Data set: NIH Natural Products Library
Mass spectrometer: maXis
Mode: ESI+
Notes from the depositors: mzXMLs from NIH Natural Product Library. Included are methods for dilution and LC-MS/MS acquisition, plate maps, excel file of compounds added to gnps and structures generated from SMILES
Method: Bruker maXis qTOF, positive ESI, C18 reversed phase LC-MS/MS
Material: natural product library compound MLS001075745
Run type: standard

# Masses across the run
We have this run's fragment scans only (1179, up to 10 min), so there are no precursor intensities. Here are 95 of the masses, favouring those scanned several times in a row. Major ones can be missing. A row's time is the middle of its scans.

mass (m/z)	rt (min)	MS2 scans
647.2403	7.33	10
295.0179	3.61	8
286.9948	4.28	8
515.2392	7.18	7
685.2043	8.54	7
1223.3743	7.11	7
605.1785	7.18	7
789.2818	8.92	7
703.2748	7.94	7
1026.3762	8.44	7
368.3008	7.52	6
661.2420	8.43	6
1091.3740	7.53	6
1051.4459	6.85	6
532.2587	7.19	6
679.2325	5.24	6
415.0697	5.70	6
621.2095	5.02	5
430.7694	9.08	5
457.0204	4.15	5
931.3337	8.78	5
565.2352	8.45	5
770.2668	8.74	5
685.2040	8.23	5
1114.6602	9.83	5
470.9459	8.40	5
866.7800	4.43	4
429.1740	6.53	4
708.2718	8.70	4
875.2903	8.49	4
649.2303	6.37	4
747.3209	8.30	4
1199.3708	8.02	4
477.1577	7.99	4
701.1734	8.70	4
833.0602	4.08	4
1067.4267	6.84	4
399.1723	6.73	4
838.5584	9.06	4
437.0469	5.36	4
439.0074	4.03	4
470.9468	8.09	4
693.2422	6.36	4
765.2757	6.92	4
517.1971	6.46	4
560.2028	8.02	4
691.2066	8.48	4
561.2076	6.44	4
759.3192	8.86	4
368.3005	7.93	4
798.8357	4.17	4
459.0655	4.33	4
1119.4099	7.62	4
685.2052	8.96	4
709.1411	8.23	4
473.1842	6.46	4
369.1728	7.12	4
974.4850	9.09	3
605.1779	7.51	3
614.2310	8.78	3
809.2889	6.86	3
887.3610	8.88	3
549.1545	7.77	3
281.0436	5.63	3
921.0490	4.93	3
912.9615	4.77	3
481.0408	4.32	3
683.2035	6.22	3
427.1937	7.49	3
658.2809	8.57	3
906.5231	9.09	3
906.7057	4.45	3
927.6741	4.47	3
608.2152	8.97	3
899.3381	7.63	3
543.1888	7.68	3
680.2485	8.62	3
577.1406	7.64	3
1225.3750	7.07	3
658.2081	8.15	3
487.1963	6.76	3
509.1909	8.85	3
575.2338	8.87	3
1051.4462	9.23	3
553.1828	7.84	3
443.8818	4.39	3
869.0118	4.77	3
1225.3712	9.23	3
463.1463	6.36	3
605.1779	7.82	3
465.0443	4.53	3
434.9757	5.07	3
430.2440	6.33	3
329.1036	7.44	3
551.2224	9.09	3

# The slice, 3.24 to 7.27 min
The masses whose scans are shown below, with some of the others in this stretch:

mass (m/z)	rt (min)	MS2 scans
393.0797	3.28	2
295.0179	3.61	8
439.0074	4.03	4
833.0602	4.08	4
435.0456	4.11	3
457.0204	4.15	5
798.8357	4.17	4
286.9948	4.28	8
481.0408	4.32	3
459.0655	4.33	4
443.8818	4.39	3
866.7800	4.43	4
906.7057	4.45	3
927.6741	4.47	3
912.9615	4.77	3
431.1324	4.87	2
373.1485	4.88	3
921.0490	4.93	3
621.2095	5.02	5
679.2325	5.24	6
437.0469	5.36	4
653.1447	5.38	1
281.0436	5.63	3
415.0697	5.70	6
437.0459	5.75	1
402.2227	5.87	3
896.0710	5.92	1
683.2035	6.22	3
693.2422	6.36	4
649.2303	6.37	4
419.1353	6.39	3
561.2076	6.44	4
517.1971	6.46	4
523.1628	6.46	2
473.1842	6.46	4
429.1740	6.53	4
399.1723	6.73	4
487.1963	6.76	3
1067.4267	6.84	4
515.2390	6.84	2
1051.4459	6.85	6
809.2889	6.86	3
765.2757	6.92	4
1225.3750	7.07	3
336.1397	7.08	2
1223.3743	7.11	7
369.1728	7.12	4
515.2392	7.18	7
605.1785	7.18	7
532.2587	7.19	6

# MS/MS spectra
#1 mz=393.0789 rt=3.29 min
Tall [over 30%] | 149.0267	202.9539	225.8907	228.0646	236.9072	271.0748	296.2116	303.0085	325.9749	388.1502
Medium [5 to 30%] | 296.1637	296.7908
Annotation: Ion formula probably C20H14ClN4O3+. A better scan would help confirm this.

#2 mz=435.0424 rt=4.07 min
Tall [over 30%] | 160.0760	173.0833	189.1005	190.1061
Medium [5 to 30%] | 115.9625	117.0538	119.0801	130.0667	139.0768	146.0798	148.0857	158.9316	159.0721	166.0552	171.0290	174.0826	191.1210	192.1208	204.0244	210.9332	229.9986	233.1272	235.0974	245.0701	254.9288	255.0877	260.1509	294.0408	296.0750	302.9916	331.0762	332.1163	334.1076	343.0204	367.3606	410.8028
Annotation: By mass alone: 146.0798 C6H12NO3+, 119.0801 C4H11N2O2+, 117.0538 C5H9O3+.

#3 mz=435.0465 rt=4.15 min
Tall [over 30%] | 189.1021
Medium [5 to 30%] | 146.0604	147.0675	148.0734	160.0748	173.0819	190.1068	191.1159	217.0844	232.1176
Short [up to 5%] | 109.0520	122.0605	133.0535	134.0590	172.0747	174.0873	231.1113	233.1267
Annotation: Unknown.

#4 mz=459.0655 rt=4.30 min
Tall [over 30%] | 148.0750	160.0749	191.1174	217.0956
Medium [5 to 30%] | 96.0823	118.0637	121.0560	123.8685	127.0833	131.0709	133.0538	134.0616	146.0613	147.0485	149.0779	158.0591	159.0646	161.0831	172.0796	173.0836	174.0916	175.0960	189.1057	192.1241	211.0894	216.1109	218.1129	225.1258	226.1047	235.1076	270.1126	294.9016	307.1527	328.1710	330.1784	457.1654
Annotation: Ion formula probably C23H16NaO9+. Another ion of the same compound would help confirm this. Much of the strong signal is not assigned to this ion.

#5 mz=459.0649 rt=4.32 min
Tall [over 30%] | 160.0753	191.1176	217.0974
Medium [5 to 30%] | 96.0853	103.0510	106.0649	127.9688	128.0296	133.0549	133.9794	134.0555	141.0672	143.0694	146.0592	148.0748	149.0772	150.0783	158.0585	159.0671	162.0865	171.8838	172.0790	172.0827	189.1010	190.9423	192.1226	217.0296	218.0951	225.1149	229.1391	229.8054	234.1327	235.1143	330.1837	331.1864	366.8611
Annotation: Ion formula probably C23H16NaO9+. Another ion of the same compound would help confirm this. Much of the strong signal is not assigned to this ion.

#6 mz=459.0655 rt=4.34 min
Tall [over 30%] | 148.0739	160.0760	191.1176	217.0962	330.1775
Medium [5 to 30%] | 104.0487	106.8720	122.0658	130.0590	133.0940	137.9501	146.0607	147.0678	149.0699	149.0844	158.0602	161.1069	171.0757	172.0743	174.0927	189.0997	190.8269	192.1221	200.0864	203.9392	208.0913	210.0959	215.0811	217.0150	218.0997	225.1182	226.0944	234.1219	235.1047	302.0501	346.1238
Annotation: The ion is C23H16NaO9+. Another ion of the same compound would help confirm this. Much of the strong signal is not assigned to this ion.

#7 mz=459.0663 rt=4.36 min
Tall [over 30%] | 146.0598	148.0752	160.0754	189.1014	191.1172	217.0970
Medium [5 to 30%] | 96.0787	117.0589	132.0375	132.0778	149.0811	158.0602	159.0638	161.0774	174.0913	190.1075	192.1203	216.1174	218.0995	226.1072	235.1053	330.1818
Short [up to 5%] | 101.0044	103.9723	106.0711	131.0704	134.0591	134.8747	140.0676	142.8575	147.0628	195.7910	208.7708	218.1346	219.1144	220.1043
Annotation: The ion is C23H16NaO9+. Another ion of the same compound would help confirm this. Much of the strong signal is not assigned to this ion.

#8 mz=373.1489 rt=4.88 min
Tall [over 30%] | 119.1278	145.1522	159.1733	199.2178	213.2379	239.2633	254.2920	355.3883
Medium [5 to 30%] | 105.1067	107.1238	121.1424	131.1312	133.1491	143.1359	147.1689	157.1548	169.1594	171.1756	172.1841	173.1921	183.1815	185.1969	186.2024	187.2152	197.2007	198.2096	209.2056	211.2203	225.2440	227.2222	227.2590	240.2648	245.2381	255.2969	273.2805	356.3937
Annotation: By mass alone: 159.1733 C10H23O+, 131.1312 C5H15N4+, 119.1278 C4H15N4+.

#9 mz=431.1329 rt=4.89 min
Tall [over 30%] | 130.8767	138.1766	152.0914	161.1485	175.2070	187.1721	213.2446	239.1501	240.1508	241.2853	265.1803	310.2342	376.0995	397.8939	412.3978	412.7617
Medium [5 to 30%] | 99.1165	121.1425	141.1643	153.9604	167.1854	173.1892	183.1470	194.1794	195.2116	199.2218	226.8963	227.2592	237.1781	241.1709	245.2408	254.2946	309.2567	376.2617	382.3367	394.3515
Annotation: By mass alone: 173.1892 C11H25O+, 141.1643 C10H21+, 99.1165 C7H15+.

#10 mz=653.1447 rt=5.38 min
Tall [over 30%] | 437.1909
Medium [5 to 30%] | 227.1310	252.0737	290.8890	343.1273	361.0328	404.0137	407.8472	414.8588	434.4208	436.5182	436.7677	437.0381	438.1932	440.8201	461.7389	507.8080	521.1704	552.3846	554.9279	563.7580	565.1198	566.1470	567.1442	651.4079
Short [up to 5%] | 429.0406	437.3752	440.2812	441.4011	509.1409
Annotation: Ranked ion formulas (unconfirmed): C27H34KO16+ 0.10.

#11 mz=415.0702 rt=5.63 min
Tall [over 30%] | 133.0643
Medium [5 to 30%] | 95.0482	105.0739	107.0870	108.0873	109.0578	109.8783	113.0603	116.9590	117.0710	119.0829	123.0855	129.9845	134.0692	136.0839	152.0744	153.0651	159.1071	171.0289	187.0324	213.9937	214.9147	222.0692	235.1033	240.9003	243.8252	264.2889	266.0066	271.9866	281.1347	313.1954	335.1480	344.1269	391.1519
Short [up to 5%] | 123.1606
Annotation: Ion formula probably C23H21Cl2OS+. A better scan would help confirm this. Much of the strong signal is not assigned to this ion.

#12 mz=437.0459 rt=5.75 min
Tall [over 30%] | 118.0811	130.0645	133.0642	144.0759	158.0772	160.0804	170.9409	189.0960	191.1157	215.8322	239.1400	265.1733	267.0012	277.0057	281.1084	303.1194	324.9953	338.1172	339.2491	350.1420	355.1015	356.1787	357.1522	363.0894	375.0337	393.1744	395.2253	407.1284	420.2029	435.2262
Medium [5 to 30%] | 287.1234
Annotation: Ion formula probably C23H20Cl2NaOS+. Another ion of the same compound would help confirm this. Much of the strong signal is not assigned to this ion.

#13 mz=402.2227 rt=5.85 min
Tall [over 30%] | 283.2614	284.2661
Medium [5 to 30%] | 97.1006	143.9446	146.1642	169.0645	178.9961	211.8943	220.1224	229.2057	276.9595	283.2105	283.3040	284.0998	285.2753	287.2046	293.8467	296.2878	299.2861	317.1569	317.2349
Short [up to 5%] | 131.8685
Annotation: By mass alone: 146.1642 C7H20N3+, 97.1006 C7H13+.

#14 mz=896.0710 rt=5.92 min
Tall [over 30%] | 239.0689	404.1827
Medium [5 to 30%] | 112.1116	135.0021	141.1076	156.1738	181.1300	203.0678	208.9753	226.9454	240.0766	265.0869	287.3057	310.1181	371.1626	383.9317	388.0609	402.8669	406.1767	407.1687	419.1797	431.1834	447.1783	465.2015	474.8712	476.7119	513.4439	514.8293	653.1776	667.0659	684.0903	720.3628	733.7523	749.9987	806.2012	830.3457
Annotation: By mass alone: 156.1738 C10H22N+, 112.1116 C7H14N+.

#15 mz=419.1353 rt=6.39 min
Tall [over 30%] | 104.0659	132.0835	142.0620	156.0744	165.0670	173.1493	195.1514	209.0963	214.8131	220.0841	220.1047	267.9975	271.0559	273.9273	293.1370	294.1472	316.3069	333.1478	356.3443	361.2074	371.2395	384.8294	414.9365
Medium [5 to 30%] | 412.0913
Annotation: Ranked ion formulas (unconfirmed): C20H21F2N4O2S+ 0.87. If right, neutral C20H20F2N4O2S, [M+H]+. If C20H21F2N4O2S+: assigned product ions: 267.9975 C10H4F2N3O2S+, 165.0670 C8H9N2O2+, 142.0620 C5H8N3O2+.

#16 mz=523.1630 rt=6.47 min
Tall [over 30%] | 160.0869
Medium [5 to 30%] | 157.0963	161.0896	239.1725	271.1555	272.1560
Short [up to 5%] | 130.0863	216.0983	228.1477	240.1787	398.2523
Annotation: Unknown.

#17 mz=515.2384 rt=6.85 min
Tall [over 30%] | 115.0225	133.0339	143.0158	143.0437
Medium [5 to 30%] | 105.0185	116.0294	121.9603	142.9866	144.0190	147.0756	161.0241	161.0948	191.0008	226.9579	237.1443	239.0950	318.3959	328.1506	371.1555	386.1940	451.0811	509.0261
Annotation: Losses from the precursor: C5H7NO3 to 386.1940. By mass alone: 147.0756 C5H11N2O3+, 143.0437 C5H7N2O3+.

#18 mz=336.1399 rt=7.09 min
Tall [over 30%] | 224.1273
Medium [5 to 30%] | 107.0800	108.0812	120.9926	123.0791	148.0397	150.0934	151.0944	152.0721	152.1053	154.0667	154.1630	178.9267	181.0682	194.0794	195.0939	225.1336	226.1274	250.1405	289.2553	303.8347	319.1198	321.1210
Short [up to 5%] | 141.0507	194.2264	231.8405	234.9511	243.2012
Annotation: Losses from the precursor: C3H2O3 to 250.1405. By mass alone: 107.0800 C3H11N2O2+.

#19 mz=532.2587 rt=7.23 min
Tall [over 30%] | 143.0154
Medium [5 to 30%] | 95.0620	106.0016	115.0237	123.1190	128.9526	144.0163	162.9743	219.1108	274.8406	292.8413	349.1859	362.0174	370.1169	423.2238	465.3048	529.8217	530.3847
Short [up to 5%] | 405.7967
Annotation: By mass alone: 123.1190 C9H15+, 95.0620 C5H7N2+.

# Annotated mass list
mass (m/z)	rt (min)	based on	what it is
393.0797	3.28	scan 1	tentatively C20H14ClN4O3+
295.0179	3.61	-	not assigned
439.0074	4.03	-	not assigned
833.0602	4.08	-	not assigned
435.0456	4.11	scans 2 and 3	not assigned
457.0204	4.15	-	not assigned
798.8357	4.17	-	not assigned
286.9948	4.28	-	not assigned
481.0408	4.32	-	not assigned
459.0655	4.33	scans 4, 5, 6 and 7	tentatively C23H16NaO9+ (the spectrum may be mixed)
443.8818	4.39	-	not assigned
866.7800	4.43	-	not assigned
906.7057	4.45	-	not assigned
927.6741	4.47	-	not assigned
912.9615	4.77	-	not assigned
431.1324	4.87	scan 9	not assigned
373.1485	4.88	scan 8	not assigned
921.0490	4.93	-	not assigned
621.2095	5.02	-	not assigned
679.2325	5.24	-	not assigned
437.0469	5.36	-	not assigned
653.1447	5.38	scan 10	not assigned
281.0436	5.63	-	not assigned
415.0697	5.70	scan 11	tentatively C23H21Cl2OS+ (the spectrum may be mixed)
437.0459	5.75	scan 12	tentatively C23H20Cl2NaOS+ (the spectrum may be mixed)
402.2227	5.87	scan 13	not assigned
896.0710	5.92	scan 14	not assigned
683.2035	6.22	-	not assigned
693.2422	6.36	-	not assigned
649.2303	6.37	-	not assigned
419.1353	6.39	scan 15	not assigned
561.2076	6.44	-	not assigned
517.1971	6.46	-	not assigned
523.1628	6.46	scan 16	not assigned
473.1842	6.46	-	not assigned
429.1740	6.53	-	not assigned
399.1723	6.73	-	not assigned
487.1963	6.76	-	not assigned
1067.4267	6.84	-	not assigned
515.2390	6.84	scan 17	not assigned
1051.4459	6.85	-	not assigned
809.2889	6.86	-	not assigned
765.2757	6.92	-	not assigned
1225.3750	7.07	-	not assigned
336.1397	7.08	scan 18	not assigned
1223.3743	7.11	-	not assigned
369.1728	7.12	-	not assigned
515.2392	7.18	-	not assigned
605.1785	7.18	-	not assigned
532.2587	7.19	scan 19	not assigned